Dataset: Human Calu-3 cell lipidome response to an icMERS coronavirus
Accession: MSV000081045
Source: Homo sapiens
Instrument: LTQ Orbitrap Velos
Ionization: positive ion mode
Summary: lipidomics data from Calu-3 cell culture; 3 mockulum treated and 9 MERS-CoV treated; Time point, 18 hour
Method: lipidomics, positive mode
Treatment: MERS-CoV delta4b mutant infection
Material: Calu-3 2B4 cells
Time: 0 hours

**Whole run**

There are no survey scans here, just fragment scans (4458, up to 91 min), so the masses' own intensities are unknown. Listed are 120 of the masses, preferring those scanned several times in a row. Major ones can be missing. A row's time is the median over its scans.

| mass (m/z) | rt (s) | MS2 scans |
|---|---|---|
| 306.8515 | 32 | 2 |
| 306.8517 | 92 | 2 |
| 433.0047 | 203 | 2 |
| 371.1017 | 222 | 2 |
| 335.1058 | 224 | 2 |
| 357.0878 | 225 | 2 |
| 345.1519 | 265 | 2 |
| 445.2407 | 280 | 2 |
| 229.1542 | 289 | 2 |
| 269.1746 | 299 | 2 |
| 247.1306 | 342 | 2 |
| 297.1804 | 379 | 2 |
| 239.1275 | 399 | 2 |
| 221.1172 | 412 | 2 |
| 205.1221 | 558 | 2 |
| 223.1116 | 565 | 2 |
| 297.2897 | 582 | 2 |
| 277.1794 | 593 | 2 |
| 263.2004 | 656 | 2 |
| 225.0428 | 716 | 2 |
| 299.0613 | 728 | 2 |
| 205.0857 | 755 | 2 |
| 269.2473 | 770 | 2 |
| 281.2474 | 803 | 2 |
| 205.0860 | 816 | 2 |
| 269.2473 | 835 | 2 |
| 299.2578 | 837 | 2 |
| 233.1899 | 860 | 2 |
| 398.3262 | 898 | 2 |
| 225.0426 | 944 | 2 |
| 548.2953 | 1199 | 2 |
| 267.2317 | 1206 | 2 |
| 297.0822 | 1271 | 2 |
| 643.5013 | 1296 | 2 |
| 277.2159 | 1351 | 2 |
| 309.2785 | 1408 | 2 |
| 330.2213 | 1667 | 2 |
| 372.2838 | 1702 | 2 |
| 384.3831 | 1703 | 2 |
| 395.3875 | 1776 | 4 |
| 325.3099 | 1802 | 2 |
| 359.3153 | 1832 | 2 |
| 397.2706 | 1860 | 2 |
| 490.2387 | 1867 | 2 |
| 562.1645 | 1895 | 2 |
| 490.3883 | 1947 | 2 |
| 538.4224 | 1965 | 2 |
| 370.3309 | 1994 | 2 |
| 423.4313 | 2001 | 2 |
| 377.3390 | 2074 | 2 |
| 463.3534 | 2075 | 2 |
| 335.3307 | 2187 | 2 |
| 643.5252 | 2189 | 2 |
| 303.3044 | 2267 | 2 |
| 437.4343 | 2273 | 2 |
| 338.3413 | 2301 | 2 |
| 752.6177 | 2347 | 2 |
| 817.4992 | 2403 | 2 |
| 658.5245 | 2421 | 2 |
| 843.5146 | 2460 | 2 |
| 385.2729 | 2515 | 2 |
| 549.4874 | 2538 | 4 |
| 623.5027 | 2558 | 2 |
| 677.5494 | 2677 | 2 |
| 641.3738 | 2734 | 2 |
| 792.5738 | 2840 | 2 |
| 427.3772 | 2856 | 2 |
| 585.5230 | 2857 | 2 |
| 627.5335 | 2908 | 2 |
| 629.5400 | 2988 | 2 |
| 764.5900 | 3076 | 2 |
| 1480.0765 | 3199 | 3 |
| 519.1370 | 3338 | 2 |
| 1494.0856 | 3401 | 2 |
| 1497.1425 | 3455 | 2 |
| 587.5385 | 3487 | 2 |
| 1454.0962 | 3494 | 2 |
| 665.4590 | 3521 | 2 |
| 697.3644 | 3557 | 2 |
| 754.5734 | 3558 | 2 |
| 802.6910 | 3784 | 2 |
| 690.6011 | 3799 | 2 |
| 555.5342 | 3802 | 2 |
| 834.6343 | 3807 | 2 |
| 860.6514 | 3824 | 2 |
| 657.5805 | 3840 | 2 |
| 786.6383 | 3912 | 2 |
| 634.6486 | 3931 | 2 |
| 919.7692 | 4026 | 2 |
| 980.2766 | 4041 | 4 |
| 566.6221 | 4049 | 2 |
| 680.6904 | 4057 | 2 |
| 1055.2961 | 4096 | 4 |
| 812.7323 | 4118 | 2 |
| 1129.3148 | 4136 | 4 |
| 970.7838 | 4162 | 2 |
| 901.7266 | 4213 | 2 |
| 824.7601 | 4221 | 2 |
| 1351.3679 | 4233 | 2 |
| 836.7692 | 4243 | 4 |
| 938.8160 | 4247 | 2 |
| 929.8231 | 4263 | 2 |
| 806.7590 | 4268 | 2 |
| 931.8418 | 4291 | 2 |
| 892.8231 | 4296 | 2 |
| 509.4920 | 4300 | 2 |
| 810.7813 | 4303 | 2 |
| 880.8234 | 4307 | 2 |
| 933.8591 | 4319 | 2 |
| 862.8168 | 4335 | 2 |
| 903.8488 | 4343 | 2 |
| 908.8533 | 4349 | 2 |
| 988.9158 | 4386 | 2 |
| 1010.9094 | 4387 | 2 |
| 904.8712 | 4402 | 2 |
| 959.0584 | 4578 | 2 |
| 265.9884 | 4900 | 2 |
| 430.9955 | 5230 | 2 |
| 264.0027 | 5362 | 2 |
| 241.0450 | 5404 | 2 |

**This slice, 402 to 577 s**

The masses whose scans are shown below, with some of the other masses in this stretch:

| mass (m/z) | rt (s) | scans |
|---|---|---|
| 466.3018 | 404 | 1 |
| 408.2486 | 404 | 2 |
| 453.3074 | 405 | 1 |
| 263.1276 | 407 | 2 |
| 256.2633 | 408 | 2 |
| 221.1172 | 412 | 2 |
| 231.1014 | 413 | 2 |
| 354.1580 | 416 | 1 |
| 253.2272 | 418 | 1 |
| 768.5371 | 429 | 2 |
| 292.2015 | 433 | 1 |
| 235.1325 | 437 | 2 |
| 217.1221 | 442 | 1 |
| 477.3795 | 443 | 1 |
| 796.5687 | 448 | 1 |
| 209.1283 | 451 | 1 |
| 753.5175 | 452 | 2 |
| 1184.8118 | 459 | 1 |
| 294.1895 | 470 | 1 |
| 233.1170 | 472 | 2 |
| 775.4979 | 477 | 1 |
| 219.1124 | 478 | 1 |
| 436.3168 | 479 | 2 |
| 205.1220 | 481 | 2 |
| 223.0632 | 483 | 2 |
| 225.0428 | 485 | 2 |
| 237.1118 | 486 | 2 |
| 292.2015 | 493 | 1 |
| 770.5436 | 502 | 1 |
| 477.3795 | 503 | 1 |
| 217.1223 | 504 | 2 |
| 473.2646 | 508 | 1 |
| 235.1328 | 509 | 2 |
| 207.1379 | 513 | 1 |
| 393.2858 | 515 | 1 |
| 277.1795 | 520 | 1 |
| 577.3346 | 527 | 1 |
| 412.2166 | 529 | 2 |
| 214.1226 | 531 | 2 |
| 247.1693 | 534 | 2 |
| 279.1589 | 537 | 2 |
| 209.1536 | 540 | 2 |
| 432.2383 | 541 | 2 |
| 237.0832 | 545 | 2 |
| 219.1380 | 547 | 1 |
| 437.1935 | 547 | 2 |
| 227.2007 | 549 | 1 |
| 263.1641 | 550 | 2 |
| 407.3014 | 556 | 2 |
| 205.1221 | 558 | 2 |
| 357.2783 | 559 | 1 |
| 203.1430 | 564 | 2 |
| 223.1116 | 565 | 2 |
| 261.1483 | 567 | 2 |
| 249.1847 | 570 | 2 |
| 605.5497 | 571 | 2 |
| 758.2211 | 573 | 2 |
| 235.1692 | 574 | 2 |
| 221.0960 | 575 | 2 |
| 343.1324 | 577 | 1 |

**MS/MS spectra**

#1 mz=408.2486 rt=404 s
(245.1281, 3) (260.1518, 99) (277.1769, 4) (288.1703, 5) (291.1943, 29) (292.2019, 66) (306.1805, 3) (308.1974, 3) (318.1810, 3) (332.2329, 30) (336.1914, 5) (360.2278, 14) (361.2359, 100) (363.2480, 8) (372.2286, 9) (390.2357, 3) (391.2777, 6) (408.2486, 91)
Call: Tentative formulas, best first: C21H34N3O5+ 0.88. Top candidate: [M+H]+ of C21H33N3O5. Under C21H34N3O5+: fragment formulas: 372.2286 C21H30N3O3+, 360.2278 C20H30N3O3+, 336.1914 C17H26N3O4+, 332.2329 C19H30N3O2+, 292.2019 C16H26N3O2+, 288.1703 C16H22N3O2+. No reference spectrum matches.

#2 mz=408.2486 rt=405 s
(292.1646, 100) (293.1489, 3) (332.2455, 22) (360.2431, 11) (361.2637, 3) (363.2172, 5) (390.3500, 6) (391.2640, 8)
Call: Tentative formulas, best first: C21H34N3O5+ 0.32. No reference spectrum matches.

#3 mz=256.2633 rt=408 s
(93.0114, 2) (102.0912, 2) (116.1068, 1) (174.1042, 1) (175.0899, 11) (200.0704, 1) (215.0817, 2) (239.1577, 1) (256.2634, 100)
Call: Fragments with one fitting formula: 116.1068 C6H14NO+, 102.0912 C5H12NO+. No formula scored well. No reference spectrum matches.

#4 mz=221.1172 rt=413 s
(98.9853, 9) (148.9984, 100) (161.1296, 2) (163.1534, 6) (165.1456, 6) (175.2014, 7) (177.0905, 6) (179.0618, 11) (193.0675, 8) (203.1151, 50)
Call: The ion is C13H17O3+. This scan alone may not settle the call. Much of the strong signal is not assigned to this ion.

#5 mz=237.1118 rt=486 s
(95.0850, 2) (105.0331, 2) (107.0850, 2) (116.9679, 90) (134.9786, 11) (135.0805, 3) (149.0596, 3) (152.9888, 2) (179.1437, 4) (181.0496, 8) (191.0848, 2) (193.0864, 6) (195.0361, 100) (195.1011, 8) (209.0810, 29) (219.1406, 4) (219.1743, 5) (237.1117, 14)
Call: Tentative composition C13H17O4+. Much of the strong signal is not assigned to this ion.

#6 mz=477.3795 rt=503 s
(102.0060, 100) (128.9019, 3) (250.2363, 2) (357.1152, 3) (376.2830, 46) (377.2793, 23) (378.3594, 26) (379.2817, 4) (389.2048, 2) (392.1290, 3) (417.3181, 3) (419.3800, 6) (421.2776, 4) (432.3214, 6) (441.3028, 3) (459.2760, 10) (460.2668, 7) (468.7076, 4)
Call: Tentative formulas, best first: C27H49N4O3+ 0.19. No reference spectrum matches.

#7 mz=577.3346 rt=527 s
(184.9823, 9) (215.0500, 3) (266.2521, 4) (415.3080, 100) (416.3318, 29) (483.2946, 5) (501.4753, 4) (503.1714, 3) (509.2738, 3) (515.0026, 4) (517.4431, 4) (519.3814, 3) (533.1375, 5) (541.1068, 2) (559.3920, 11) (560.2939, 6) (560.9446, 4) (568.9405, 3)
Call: The ion is C30H50NaO9+. This scan alone may not settle the call.

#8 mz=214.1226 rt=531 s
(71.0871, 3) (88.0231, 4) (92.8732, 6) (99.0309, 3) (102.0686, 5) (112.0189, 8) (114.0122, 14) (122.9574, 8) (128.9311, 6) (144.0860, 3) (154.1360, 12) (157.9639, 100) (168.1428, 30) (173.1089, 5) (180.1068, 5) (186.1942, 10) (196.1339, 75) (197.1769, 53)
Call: The ion is C14H16NO+. This scan alone may not settle the call. Much of the strong signal is not assigned to this ion.

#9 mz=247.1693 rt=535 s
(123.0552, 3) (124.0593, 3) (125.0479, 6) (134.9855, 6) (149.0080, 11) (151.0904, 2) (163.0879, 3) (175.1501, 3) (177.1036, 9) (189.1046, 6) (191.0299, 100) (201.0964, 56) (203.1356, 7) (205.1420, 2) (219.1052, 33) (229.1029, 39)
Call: The ion is C16H23O2+. This scan alone may not settle the call. Much of the strong signal is not assigned to this ion.

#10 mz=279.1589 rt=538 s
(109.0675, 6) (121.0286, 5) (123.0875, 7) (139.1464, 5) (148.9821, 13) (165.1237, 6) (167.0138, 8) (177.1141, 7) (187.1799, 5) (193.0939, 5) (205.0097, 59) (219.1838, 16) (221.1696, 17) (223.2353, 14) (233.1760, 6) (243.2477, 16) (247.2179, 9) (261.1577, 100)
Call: The ion is C16H23O4+. This scan alone may not settle the call. Much of the strong signal is not assigned to this ion.

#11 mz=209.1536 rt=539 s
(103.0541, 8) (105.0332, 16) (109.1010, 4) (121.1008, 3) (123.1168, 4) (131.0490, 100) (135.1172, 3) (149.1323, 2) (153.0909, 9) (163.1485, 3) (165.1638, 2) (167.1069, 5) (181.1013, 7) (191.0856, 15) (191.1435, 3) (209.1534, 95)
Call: C13H21O2+; most likely C13H20O2 as [M+H]+. No structure assigned.

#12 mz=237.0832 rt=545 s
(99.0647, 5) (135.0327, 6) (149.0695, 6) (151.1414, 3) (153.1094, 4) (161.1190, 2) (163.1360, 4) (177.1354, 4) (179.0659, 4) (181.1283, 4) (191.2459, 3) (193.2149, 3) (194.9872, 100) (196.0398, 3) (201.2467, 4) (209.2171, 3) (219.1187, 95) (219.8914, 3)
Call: Reads as inorganic or metal-containing ion. This scan alone may not settle the call. Confidence 0.91.

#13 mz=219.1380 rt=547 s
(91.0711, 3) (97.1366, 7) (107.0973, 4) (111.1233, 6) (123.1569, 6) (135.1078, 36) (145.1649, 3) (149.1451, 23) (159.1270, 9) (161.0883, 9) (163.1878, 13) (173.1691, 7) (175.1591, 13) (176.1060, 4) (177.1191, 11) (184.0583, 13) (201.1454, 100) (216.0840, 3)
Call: Tentative composition C14H19O2+. This scan alone may not settle the call. Much of the strong signal is not assigned to this ion.

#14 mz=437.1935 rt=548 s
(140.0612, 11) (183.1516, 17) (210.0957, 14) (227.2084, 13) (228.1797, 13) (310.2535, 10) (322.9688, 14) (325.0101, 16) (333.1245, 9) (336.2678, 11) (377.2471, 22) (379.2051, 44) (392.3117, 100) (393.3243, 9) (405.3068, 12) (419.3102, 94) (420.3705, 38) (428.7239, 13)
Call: Tentative composition C24H30NaO6+. This scan alone may not settle the call. Much of the strong signal is not assigned to this ion.

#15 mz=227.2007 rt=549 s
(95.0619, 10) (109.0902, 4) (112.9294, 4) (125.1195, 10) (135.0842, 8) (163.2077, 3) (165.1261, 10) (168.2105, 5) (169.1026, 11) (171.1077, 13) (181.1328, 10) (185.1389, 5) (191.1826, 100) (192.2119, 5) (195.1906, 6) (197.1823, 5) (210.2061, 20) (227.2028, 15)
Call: The ion is C14H27O2+. This scan alone may not settle the call.

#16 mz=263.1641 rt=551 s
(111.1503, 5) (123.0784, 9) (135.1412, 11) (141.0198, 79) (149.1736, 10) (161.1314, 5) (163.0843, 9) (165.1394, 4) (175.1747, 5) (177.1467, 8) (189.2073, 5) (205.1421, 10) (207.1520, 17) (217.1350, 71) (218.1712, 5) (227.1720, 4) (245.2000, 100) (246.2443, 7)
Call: The ion is C16H23O3+. This scan alone may not settle the call. Much of the strong signal is not assigned to this ion.

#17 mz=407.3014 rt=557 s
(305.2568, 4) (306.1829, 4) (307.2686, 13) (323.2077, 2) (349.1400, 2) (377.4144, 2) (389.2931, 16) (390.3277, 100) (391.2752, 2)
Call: Tentative composition C22H39N4O3+. This scan alone may not settle the call. Much of the strong signal is not assigned to this ion.

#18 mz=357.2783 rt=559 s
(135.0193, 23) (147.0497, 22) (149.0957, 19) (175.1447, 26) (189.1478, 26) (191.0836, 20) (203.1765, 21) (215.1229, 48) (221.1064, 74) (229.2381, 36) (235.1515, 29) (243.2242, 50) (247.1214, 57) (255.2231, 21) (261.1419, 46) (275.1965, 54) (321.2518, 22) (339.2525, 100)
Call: Tentative composition C24H37O2+. This scan alone may not settle the call. Much of the strong signal is not assigned to this ion.

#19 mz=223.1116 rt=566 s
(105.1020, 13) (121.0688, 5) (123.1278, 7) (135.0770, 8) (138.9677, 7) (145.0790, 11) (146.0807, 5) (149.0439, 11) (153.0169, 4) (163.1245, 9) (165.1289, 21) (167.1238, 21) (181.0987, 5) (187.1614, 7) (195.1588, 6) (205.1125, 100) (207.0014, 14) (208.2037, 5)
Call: The ion is C16H15O+. This scan alone may not settle the call. Much of the strong signal is not assigned to this ion.

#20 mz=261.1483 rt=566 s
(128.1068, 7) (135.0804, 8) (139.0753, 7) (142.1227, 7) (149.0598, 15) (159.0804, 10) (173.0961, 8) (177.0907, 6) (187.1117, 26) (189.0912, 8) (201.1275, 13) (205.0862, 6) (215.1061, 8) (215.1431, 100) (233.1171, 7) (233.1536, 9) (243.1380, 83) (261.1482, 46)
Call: C16H21O3+; most likely C16H20O3 as [M+H]+. No structure assigned. Confidence 0.86.
Annotated peaks: 261.1482 C16H21O3+ precursor; 243.1380 C16H19O2+ (loss of H2O); 233.1536 C15H21O2+ (loss of CO); 233.1171 C14H17O3+ (loss of C2H4); 215.1431 C15H19O+ (loss of CH2O2); 215.1061 C14H15O2+ (loss of C2H6O); 205.0862 C12H13O3+ (loss of C4H8); 201.1275 C14H17O+ (loss of C2H4O2); 189.0912 C12H13O2+ (loss of C4H8O); 187.1117 C13H15O+ (loss of C3H6O2); 177.0907 C11H13O2+ (loss of C5H8O); 173.0961 C12H13O+ (loss of C4H8O2); 159.0804 C11H11O+ (loss of C5H10O2); 149.0598 C9H9O2+ (loss of C7H12O); 139.0753 C8H11O2+ (loss of C8H10O); 135.0804 C9H11O+ (loss of C7H10O2)

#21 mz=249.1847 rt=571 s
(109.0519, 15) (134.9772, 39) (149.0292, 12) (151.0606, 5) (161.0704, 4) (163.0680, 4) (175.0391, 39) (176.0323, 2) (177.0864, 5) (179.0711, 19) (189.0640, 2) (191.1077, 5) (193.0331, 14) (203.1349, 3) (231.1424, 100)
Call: The ion is C16H25O2+. This scan alone may not settle the call. Much of the strong signal is not assigned to this ion.

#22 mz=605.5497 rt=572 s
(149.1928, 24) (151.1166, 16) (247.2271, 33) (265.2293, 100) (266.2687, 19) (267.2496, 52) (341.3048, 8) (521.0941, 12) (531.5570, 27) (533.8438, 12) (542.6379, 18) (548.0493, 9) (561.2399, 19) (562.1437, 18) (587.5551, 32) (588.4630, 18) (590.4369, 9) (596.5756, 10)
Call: Tentative composition C39H73O4+.

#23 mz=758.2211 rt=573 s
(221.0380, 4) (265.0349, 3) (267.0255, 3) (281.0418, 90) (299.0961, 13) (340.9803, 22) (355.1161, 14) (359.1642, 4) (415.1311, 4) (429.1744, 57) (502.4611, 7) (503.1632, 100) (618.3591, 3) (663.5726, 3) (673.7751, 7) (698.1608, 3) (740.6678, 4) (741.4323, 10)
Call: Reads as siloxane background ion. This scan alone may not settle the call. Confidence 0.93.

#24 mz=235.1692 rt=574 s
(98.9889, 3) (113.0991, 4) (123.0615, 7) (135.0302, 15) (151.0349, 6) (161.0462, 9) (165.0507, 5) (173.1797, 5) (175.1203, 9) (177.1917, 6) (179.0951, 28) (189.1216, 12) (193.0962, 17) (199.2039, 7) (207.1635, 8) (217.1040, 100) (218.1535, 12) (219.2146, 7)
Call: Tentative composition C15H23O2+. This scan alone may not settle the call. Much of the strong signal is not assigned to this ion.

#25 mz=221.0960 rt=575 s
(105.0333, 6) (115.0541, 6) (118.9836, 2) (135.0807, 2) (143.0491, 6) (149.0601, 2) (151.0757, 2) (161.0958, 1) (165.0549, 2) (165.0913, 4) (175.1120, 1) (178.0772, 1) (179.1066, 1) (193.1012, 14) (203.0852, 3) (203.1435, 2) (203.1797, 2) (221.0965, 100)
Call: C16H13O+; most likely C16H12O as [M+H]+. No structure assigned. Confidence 0.72.
Chance of each structure for C16H12O [M+H]+: 2,5-diphenylfuran, c1ccc(-c2ccc(-c3ccccc3)o2)cc1 (0.11); something else (0.89)
Annotated peaks: 221.0965 C16H13O+ precursor; 203.0852 C16H11+ (loss of H2O); 193.1012 C15H13+ (loss of CO); 178.0772 C14H10+•; 143.0491 C10H7O+ (loss of C6H6); 115.0541 C9H7+ (loss of C7H6O); 105.0333 C7H5O+ (loss of C9H8)

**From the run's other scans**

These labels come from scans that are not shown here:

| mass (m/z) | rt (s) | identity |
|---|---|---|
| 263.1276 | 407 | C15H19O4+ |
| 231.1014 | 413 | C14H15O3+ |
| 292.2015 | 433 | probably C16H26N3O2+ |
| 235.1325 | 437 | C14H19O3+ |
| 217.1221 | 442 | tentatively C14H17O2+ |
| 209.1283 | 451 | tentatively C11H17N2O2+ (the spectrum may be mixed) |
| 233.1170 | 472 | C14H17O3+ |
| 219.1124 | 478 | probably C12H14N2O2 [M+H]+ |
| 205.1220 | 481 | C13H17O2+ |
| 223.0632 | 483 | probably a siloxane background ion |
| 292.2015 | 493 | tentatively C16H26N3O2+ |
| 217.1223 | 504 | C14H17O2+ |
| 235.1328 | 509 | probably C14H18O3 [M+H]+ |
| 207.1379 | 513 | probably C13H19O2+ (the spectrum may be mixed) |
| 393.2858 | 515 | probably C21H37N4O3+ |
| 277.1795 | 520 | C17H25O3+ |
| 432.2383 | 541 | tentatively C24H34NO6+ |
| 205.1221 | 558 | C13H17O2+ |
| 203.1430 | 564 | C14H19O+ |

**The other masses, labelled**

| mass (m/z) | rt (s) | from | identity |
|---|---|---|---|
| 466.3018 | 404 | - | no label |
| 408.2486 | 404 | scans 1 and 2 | no label |
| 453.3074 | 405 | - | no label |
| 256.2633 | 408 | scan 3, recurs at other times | no label (perhaps background, or a peak's tail) |
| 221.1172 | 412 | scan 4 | probably C13H17O3+ (the spectrum may be mixed) |
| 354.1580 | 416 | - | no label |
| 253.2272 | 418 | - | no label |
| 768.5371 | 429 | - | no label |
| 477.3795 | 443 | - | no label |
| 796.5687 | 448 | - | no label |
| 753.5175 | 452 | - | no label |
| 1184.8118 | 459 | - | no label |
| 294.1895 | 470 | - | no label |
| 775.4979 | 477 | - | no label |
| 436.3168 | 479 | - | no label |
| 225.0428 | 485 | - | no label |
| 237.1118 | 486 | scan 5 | tentatively C13H17O4+ (the spectrum may be mixed) |
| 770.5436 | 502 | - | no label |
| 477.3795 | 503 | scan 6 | no label |
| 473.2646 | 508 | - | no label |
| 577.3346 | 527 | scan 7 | probably C30H50NaO9+ |
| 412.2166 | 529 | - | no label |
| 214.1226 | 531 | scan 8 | probably C14H16NO+ (the spectrum may be mixed) |
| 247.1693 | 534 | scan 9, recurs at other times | probably C16H23O2+ (the spectrum may be mixed) (perhaps background, or a peak's tail) |
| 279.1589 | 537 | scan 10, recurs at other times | probably C16H23O4+ (the spectrum may be mixed) (perhaps background, or a peak's tail) |
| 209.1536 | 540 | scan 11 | probably C13H20O2 [M+H]+ |
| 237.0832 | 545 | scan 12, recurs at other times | probably an inorganic or metal-containing ion (perhaps background, or a peak's tail) |
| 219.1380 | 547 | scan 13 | tentatively C14H19O2+ (the spectrum may be mixed) |
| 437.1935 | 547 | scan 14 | tentatively C24H30NaO6+ (the spectrum may be mixed) |
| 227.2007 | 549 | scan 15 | probably C14H27O2+ |
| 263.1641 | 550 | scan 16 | probably C16H23O3+ (the spectrum may be mixed) |
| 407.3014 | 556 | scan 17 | tentatively C22H39N4O3+ (the spectrum may be mixed) |
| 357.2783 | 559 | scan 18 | tentatively C24H37O2+ (the spectrum may be mixed) |
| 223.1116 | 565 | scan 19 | probably C16H15O+ (the spectrum may be mixed) |
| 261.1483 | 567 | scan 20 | probably C16H20O3 [M+H]+ |
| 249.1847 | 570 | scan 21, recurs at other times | probably C16H25O2+ (the spectrum may be mixed) (perhaps background, or a peak's tail) |
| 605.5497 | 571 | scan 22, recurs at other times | tentatively C39H73O4+ (perhaps background, or a peak's tail) |
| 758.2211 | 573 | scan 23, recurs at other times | probably a siloxane background ion (perhaps background, or a peak's tail) |
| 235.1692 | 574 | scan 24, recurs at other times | tentatively C15H23O2+ (the spectrum may be mixed) (perhaps background, or a peak's tail) |
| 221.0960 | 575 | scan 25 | probably C16H12O [M+H]+ |
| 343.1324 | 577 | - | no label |